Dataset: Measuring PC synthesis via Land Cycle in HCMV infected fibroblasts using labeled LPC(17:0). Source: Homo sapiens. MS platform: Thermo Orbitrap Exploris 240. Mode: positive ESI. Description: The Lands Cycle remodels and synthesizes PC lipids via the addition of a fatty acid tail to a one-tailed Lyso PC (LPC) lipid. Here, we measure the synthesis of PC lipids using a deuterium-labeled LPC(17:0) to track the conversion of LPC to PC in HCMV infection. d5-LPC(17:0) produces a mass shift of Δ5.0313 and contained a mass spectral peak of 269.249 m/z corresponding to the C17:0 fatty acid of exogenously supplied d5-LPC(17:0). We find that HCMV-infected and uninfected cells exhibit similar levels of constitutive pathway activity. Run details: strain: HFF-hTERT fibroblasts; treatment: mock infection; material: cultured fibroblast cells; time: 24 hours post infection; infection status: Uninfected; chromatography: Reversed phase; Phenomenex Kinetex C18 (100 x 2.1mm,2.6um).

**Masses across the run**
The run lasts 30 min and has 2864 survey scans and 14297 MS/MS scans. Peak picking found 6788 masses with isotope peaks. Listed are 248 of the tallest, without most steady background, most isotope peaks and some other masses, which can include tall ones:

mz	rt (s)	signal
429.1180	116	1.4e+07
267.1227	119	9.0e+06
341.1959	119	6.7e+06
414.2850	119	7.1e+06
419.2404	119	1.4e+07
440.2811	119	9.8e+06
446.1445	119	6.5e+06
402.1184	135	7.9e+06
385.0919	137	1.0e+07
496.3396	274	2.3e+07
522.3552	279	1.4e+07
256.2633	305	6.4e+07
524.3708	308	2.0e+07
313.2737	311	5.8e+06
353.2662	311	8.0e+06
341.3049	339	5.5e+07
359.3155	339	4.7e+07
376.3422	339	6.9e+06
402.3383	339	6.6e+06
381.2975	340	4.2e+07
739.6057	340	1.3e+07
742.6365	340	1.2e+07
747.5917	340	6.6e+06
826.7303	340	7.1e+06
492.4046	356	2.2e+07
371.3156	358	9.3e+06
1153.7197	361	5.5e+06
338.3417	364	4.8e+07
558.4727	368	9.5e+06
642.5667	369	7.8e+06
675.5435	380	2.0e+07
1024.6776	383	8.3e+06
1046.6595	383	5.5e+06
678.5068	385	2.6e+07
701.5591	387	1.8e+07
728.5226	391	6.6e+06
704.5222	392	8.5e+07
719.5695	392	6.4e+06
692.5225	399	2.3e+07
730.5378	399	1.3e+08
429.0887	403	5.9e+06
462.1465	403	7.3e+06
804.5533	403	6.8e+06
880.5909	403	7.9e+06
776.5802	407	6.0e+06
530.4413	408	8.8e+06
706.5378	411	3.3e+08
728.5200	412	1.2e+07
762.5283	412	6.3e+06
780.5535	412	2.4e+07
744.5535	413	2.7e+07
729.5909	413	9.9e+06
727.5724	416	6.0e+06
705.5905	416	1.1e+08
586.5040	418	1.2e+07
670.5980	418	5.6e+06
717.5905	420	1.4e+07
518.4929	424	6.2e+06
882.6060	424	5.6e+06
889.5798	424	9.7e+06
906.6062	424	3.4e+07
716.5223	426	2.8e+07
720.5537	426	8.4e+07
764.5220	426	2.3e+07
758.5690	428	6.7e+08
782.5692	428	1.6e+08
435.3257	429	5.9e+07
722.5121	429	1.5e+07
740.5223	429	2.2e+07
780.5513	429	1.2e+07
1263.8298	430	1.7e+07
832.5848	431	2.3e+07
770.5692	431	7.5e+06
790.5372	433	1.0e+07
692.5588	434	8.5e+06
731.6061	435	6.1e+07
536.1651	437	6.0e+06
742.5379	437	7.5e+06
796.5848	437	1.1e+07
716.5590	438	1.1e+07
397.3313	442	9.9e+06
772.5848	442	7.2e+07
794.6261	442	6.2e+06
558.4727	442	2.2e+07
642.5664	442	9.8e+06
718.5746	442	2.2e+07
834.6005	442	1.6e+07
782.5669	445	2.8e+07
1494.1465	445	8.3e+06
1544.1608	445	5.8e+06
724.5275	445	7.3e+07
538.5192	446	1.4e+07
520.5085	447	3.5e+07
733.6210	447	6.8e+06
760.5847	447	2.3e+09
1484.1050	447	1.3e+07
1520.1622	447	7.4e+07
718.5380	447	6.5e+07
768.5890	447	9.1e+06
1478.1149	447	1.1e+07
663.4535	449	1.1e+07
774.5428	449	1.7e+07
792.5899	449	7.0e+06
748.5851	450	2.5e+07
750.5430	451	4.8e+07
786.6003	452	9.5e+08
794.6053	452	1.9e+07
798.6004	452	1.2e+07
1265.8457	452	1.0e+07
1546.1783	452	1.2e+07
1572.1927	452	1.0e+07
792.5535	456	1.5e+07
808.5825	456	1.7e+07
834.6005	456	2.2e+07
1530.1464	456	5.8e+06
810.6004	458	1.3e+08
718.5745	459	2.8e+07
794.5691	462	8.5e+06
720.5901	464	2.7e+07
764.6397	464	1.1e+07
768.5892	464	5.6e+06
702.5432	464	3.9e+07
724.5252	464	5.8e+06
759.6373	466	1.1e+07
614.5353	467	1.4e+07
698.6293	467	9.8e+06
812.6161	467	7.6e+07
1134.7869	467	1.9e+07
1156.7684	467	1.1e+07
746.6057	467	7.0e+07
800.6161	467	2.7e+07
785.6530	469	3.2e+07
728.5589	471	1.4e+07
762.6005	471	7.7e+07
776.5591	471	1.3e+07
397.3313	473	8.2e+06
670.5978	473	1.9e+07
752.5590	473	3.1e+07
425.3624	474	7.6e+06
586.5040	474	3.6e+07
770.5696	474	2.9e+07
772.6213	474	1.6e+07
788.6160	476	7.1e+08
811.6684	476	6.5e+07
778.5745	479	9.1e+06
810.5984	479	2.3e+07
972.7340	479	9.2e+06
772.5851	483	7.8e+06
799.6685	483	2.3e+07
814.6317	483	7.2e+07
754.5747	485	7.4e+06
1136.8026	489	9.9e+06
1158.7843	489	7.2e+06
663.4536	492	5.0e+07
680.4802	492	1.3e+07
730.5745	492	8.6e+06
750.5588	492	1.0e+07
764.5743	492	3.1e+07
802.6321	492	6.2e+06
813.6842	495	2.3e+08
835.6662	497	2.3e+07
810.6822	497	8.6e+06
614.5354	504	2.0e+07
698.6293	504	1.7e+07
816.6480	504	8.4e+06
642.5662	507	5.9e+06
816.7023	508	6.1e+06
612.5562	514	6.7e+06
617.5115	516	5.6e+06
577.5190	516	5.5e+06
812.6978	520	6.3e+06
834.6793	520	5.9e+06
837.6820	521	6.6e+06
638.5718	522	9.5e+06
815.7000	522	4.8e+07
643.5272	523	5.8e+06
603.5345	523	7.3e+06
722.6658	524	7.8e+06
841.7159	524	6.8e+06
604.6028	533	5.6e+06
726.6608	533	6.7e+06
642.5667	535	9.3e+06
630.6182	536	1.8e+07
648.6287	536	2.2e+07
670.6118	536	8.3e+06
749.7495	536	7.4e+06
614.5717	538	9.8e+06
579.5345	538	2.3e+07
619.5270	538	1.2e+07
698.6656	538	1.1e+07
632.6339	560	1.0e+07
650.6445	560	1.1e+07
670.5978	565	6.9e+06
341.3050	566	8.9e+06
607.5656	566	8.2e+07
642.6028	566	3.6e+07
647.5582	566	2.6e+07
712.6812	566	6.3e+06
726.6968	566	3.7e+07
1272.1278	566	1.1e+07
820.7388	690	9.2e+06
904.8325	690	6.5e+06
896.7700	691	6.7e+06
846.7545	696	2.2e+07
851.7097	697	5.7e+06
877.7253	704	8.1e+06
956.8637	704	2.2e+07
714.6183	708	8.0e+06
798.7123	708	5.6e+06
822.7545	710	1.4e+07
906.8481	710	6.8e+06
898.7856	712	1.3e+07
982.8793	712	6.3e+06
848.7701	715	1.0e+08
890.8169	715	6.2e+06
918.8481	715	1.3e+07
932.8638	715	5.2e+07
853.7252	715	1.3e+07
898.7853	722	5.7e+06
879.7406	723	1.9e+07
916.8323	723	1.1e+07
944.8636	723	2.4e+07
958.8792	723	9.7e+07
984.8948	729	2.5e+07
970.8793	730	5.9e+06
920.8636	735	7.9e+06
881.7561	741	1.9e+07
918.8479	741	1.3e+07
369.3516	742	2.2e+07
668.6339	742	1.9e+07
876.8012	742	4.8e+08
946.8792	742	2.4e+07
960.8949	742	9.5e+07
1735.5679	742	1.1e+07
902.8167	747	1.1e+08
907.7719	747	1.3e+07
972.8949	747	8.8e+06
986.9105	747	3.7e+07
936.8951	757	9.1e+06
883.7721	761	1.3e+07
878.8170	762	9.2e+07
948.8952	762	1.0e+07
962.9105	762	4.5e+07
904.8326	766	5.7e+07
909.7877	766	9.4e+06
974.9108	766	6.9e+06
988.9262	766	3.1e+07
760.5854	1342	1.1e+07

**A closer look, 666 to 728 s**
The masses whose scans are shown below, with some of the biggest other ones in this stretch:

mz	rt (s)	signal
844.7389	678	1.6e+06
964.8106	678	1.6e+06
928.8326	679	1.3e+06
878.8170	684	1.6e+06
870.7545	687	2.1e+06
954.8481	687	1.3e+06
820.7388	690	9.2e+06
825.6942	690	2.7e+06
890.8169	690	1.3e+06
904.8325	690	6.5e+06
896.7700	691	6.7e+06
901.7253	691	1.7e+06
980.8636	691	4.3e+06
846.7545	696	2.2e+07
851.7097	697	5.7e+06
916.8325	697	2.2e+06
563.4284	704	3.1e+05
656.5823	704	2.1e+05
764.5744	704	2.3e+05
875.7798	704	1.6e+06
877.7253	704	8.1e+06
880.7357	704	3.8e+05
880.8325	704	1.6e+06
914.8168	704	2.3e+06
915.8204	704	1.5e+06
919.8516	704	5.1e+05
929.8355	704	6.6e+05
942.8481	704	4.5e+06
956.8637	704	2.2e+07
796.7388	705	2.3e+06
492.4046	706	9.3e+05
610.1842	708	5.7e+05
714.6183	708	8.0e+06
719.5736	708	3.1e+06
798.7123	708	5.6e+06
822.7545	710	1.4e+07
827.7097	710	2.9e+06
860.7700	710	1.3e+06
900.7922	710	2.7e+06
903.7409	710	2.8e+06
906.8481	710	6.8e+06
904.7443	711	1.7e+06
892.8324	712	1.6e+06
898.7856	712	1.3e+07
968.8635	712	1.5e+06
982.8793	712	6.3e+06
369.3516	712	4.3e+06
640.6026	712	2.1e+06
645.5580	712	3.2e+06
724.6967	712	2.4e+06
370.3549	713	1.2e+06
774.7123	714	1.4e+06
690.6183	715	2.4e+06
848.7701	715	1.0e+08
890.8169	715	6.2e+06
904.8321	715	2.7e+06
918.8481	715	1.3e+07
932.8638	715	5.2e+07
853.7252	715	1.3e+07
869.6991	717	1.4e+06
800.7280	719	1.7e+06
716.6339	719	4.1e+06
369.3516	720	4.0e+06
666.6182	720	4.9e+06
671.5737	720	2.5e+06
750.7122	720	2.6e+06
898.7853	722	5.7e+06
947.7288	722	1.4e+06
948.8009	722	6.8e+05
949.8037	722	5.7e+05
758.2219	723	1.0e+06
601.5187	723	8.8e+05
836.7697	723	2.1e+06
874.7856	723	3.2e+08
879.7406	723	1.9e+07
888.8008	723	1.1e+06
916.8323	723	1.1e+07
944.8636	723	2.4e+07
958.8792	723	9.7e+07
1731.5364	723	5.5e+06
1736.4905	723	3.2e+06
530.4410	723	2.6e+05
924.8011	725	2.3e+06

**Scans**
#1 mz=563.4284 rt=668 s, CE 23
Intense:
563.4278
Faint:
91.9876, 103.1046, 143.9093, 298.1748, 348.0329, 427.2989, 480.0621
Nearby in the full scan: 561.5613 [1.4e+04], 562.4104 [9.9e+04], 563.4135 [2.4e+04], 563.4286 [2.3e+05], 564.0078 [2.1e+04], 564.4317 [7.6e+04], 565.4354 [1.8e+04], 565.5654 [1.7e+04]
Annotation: Best ion formula, uncertain: C32H60NaO6+. A better scan would help confirm this.

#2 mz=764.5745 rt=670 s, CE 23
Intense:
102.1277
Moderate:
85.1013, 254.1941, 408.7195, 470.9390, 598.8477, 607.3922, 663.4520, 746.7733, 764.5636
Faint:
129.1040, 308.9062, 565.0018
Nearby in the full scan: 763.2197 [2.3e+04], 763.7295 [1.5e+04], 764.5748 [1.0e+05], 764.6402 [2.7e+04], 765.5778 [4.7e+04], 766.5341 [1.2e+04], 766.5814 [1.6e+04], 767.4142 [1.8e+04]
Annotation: Formula: undetermined. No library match.

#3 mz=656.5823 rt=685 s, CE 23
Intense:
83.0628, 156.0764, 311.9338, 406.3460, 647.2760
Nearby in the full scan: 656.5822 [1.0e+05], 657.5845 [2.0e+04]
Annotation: Best ion formula, uncertain: C39H78NO6+. A better scan would help confirm this. Some main peaks are unassigned, so the spectrum may be mixed.

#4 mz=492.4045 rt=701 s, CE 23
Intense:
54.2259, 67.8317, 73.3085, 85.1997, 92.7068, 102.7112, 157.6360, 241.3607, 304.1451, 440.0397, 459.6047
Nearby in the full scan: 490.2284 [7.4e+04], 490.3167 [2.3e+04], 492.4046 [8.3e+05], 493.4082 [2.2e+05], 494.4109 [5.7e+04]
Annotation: Best ion formula, uncertain: C30H54NO4+. A better scan would help confirm this. Some main peaks are unassigned, so the spectrum may be mixed.

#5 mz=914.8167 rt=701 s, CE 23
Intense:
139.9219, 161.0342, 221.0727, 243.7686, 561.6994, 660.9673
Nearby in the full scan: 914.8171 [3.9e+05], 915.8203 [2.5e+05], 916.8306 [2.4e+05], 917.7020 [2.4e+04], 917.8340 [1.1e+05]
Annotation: Best ion formula, uncertain: C58H108NO6+. Some main peaks are unassigned, so the spectrum may be mixed.

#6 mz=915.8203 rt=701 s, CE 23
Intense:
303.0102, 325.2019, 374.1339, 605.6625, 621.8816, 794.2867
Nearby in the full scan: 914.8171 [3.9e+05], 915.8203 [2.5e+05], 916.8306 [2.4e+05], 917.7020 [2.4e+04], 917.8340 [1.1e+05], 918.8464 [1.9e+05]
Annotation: Best ion formula, uncertain: C58H108NO6+. The selected precursor is its M+1 isotope peak.

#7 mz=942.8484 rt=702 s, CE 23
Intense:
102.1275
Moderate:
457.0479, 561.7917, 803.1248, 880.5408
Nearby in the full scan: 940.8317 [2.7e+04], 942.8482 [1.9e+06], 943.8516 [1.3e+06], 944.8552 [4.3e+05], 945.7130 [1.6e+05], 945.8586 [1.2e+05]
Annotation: Best ion formula, uncertain: C60H112NO6+. Likely class: Glycerolipids.

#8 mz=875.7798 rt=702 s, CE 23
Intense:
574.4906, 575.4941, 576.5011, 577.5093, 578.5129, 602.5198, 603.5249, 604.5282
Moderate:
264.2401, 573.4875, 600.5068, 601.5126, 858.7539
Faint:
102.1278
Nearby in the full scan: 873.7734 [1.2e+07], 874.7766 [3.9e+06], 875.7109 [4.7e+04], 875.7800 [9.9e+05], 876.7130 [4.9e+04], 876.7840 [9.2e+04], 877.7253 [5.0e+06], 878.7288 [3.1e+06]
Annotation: Best ion formula, uncertain: C54H103N2O6+. This ion alone may not settle the call.

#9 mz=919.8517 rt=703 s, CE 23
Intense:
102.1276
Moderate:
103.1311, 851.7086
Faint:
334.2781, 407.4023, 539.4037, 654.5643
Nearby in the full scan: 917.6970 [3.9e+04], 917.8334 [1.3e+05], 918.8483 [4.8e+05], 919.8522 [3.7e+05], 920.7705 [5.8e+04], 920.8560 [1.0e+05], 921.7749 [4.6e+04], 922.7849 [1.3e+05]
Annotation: Ion formula C58H112NO6+; adduct and structure open. The selected precursor is its M+1 isotope peak.

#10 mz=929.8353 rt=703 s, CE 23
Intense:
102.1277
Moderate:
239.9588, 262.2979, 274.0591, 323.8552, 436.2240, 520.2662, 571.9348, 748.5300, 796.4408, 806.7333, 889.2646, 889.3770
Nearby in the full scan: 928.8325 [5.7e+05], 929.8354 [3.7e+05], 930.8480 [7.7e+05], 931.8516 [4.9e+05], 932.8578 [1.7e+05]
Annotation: Best ion formula, uncertain: C59H110NO6+. The selected precursor is its M+1 isotope peak.

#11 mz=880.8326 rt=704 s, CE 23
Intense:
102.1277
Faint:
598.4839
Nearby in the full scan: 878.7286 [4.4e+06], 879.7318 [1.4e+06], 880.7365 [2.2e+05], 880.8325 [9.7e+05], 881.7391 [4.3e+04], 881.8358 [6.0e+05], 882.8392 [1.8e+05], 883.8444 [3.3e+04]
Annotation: Best ion formula, uncertain: C55H110NO6+.

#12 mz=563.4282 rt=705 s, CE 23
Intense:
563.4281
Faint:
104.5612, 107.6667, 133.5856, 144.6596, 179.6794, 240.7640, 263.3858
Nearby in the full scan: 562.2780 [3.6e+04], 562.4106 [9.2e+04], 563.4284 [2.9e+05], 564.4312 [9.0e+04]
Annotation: Ion formula C32H60NaO6+; adduct and structure open. This ion alone may not settle the call.

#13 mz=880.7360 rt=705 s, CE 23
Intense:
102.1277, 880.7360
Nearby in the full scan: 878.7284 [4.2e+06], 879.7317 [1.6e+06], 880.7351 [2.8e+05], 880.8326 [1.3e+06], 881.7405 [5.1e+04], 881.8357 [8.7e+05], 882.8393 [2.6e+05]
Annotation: Best ion formula, uncertain: C54H99NNaO6+. This ion alone may not settle the call. The spectrum may be mixed.
Peak assignments:
  102.1277 = C6H16N+
  880.7360 = precursor

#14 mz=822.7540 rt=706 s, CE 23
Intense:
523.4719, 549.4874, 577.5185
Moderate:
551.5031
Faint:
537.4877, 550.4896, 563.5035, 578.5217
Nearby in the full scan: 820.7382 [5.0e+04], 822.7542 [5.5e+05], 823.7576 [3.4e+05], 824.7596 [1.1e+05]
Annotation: Lipid: TG 48:1 (C51H96O6, [M+NH4]+). Only the total of carbons and double bonds is known.
Peak assignments:
  523.4719 = C33H63O4+
  549.4874 = C35H65O4+
  551.5031 = C35H67O4+
  577.5185 = C37H69O4+

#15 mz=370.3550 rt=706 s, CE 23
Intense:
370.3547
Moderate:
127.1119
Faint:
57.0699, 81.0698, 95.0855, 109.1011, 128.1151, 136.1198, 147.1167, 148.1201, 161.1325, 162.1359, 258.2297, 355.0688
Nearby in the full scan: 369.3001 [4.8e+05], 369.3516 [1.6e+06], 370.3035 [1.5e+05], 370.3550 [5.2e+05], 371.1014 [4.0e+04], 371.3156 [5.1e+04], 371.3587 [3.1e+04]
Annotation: Ion formula C27H45+; adduct and structure open. The selected precursor is its M+1 isotope peak.

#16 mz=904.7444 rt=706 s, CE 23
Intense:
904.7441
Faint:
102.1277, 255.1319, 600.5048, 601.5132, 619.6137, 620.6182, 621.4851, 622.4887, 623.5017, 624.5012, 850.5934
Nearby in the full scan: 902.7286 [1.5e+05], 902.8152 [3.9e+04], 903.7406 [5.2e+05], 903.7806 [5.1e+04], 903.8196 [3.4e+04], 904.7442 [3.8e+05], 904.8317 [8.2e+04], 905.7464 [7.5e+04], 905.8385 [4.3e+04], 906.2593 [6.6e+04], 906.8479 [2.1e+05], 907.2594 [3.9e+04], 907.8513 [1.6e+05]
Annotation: Ion formula C57H100NaO6+; adduct and structure open. The selected precursor is its M+1 isotope peak.

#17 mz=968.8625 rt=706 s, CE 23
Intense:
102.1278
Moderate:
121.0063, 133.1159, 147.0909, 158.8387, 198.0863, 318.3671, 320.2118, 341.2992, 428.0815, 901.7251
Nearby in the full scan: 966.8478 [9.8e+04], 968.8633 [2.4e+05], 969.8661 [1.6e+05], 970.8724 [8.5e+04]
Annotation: Best ion formula, uncertain: C62H114NO6+. A better scan would help confirm this. Some main peaks are unassigned, so the spectrum may be mixed.

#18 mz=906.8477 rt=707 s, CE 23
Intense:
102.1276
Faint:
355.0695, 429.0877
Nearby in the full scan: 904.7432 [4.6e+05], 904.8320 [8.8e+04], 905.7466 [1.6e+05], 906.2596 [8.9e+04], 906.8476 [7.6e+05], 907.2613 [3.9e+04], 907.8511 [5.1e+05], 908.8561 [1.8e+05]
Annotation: Best ion formula, uncertain: C57H112NO6+. Likely class: Glycerolipids.

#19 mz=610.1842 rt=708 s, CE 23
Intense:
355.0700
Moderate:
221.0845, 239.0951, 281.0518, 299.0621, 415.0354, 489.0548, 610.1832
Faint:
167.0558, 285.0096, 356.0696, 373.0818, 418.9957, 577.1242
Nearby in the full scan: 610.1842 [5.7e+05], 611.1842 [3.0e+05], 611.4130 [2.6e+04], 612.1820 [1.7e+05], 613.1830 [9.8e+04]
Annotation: Likely siloxane background ion.

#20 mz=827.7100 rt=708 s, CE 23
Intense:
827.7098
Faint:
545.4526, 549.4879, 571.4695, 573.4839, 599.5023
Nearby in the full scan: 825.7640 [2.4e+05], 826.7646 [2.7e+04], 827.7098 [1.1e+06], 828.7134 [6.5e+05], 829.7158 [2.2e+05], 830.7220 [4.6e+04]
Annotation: Comes out with scan 14, and the two masses fit one molecule, C51H96O6, as [M+NH4]+ there and [M+Na]+ here. So this ion is probably C51H96NaO6+.
Peak assignments:
  545.4526 = C33H62NaO4+
  549.4879 = C35H65O4+
  571.4695 = C35H64NaO4+
  573.4839 = C35H66NaO4+
  599.5023 = C37H68NaO4+
  827.7098 = precursor

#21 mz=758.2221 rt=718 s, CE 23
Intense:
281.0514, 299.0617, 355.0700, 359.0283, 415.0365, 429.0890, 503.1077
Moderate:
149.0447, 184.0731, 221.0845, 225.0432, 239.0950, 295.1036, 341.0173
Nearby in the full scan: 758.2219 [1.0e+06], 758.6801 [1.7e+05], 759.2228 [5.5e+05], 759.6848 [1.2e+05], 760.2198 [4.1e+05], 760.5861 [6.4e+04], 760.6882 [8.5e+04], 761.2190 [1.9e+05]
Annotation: Formula: undetermined. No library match.

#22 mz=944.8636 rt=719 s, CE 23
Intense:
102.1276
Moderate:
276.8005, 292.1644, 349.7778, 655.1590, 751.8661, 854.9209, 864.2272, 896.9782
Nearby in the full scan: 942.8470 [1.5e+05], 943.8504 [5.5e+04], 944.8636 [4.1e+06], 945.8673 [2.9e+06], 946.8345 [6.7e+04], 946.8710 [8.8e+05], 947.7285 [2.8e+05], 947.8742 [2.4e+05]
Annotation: Best ion formula, uncertain: C60H114NO6+.

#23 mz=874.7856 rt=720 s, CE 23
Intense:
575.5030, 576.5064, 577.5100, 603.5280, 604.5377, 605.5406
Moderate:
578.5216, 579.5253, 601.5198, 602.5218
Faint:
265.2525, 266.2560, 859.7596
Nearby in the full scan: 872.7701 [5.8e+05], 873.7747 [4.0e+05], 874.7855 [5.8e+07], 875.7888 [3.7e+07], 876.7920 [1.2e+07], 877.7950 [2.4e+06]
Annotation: Ion formula C55H104NO6+; adduct and structure open.

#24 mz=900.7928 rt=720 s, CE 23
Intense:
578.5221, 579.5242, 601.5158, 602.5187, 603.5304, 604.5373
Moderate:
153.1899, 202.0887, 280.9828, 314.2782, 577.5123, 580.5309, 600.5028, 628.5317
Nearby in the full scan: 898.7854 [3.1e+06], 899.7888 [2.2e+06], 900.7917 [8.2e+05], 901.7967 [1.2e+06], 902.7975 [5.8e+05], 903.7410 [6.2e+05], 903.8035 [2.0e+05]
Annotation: Best ion formula, uncertain: C57H104NO6+. The selected precursor is its M+2 isotope peak.

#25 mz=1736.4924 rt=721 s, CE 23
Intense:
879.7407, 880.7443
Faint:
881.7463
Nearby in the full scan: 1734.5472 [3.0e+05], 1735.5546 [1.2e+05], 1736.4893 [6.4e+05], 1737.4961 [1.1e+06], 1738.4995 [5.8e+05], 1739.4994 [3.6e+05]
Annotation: Appears at about the same time as scan 23, and the two masses fit one molecule, C55H100O6, as [M+NH4]+ there and [2M+Na]+ here. The ion is then C110H200NaO12+.

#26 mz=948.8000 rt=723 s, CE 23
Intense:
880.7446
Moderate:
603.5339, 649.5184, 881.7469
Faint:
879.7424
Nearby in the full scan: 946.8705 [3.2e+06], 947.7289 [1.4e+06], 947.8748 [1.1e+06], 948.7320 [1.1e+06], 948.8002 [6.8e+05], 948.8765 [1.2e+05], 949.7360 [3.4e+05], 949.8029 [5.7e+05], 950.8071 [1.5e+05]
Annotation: Best ion formula, uncertain: C61H106NO6+. The spectrum may be mixed.

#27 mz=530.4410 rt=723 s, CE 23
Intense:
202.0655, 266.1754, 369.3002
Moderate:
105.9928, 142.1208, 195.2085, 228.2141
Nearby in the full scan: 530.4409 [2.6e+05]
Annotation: Best ion formula, uncertain: C30H60NO6+.
Peak assignments:
  266.1754 = C15H24NO3+
  369.3002 = C22H41O4+

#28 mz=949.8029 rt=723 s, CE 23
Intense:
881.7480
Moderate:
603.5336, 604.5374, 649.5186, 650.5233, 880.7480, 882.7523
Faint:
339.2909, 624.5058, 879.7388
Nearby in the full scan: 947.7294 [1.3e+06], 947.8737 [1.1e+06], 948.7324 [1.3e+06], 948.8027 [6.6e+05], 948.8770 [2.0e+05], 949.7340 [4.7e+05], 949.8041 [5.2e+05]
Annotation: Ion formula C61H106NO6+; adduct and structure open. Likely class: Glycerolipids. The selected precursor is its M+1 isotope peak.

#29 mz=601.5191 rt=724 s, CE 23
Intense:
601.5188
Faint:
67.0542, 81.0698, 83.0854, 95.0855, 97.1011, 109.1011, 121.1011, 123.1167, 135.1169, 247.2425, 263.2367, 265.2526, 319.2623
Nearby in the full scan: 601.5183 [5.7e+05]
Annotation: Ion formula C39H69O4+; adduct and structure open.
Peak assignments:
  67.0542 = C5H7+
  81.0698 = C6H9+
  83.0854 = C6H11+
  95.0855 = C7H11+
  97.1011 = C7H13+
  109.1011 = C8H13+
  121.1011 = C9H13+
  123.1167 = C9H15+
  135.1169 = C10H15+
  247.2425 = C18H31+
  263.2367 = C18H31O+
  265.2526 = C18H33O+
  319.2623 = C21H35O2+
  601.5188 = precursor

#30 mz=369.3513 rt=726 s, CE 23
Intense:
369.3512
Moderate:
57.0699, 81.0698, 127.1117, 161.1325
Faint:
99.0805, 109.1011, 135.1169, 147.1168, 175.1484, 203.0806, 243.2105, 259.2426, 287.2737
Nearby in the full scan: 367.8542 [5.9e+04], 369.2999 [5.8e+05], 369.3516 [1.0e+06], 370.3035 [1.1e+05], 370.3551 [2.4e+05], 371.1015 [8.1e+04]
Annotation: Ion formula C27H45+; adduct and structure open. Possibly formed in the source.
Peak assignments:
  57.0699 = C4H9+
  81.0698 = C6H9+
  109.1011 = C8H13+
  135.1169 = C10H15+
  147.1168 = C11H15+
  161.1325 = C12H17+
  175.1484 = C13H19+
  243.2105 = C18H27+
  259.2426 = C19H31+
  287.2737 = C21H35+
  369.3512 = precursor

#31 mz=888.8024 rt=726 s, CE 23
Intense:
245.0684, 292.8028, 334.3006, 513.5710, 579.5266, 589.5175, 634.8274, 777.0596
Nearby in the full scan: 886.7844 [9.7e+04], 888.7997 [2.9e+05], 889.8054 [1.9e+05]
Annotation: Ion formula C56H106NO6+; adduct and structure open. A better scan would help confirm this.

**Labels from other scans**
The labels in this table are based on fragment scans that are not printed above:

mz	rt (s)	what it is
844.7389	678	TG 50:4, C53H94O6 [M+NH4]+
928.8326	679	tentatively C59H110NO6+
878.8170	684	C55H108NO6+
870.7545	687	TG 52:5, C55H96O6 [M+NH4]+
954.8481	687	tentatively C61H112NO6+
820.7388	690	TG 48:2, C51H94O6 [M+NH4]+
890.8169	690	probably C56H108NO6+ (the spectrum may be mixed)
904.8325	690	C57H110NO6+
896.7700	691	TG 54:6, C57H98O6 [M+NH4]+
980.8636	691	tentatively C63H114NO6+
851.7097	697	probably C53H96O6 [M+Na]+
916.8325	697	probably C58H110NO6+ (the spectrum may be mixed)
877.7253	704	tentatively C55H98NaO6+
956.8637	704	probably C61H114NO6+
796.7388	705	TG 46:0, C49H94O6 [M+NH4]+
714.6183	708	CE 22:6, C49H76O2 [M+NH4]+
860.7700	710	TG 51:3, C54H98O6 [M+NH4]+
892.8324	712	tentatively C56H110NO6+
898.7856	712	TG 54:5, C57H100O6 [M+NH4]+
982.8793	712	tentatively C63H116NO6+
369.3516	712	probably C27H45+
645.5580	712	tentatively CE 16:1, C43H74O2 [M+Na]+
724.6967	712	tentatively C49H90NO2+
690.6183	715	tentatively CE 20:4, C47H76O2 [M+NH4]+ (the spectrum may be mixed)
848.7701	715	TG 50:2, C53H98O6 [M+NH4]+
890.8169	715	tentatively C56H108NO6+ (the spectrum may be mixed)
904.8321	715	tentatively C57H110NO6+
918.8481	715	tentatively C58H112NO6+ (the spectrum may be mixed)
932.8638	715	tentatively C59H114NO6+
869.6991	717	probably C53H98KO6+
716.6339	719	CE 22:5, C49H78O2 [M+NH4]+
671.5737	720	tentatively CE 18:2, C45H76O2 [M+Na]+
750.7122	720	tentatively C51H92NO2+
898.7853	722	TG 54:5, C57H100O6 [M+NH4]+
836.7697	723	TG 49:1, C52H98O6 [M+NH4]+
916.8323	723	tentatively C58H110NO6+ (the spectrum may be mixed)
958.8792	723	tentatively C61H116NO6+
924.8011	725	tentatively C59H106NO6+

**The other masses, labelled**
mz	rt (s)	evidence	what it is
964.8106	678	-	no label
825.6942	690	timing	probably [M+Na]+ of the molecule that gives 820.7388 (TG 48:2)
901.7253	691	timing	probably [M+Na]+ of the molecule that gives 896.7700 (TG 54:6)
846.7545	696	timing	probably [M+NH4]+ of the molecule that gives 851.7097 (C53H96O6)
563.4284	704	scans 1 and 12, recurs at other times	tentatively C32H60NaO6+ (perhaps background, or a peak's tail)
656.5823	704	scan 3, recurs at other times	tentatively C39H78NO6+ (the spectrum may be mixed) (perhaps background, or a peak's tail)
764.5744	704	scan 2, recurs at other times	no label (perhaps background, or a peak's tail)
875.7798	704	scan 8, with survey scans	probably an isotope peak of 872.7701, and not the ion that its scan alone suggests
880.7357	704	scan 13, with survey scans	probably an isotope peak of 877.7253, and not the ion that its scan alone suggests
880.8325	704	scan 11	tentatively C55H110NO6+
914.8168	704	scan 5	tentatively C58H108NO6+ (the spectrum may be mixed)
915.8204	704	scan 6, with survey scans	probably an isotope peak of 914.8168
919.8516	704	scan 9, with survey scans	probably an isotope peak of 918.8439
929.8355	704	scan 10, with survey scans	probably an isotope peak of 928.8323
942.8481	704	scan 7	tentatively C60H112NO6+
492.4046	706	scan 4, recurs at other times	tentatively C30H54NO4+ (the spectrum may be mixed) (perhaps background, or a peak's tail)
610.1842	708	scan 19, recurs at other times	probably a siloxane background ion (perhaps background, or a peak's tail)
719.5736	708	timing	probably [M+Na]+ of the molecule that gives 714.6183 (CE 22:6)
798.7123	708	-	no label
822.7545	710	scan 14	TG 48:1, C51H96O6 [M+NH4]+
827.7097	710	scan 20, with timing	probably [M+Na]+ of the molecule that gives 822.7545 (TG 48:1)
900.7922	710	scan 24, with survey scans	probably an isotope peak of 898.7856
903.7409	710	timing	probably [M+Na]+ of the molecule that gives 898.7856 (TG 54:5)
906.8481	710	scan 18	tentatively C57H112NO6+
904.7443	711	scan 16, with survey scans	probably an isotope peak of 903.7409
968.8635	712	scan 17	tentatively C62H114NO6+ (the spectrum may be mixed)
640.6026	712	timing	probably [M+NH4]+ of the molecule that gives 645.5580 (tentatively CE 16:1)
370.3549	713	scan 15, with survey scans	probably an isotope peak of 369.3516
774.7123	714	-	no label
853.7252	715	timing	probably [M+Na]+ of the molecule that gives 848.7701 (TG 50:2)
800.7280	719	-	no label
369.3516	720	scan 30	C27H45+
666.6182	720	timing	probably [M+NH4]+ of the molecule that gives 671.5737 (tentatively CE 18:2)
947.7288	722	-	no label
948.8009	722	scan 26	tentatively C61H106NO6+ (the spectrum may be mixed)
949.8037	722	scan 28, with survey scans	probably an isotope peak of 948.8009
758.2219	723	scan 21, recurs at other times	no label (perhaps background, or a peak's tail)
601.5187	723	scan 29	C39H69O4+
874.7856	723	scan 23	probably C55H104NO6+, which with 879.7406, 1736.4905 and 1731.5364 fits [M+NH4]+ of C55H100O6
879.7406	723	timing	probably [M+Na]+ of the molecule that gives 874.7856 (C55H100O6)
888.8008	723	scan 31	probably C56H106NO6+
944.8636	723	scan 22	tentatively C60H114NO6+
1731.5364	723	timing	probably [2M+NH4]+ of the molecule that gives 874.7856 (C55H100O6)
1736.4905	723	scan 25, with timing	probably [2M+Na]+ of the molecule that gives 874.7856 (C55H100O6)
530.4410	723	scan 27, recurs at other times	tentatively C30H60NO6+ (perhaps background, or a peak's tail)

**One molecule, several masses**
- At 690 s, 2 masses probably come from one molecule, TG 48:2 (C51H94O6): 820.7388 [M+NH4]+ and 825.6942 [M+Na]+.
- At 691 s, 2 masses probably come from one molecule, TG 54:6 (C57H98O6): 896.7700 [M+NH4]+ and 901.7253 [M+Na]+.
- At 697 s, 2 masses probably come from one molecule, C53H96O6: 851.7097 [M+Na]+ and 846.7545 [M+NH4]+.
- At 708 s, 2 masses probably come from one molecule, CE 22:6 (C49H76O2): 714.6183 [M+NH4]+ and 719.5736 [M+Na]+.
- At 710 s, 2 masses probably come from one molecule, TG 48:1 (C51H96O6): 822.7545 [M+NH4]+ and 827.7097 [M+Na]+.
- At 712 s, 2 masses probably come from one molecule, TG 54:5 (C57H100O6): 898.7856 [M+NH4]+ and 903.7409 [M+Na]+.
- At 712 s, 2 masses probably come from one molecule, tentatively CE 16:1 (C43H74O2): 645.5580 [M+Na]+ and 640.6026 [M+NH4]+.
- At 715 s, 2 masses probably come from one molecule, TG 50:2 (C53H98O6): 848.7701 [M+NH4]+ and 853.7252 [M+Na]+.
- At 720 s, 2 masses probably come from one molecule, tentatively CE 18:2 (C45H76O2): 671.5737 [M+Na]+ and 666.6182 [M+NH4]+.
- At 723 s, 4 masses probably come from one molecule, C55H100O6: 874.7856 [M+NH4]+, 879.7406 [M+Na]+, 1736.4905 [2M+Na]+ and 1731.5364 [2M+NH4]+.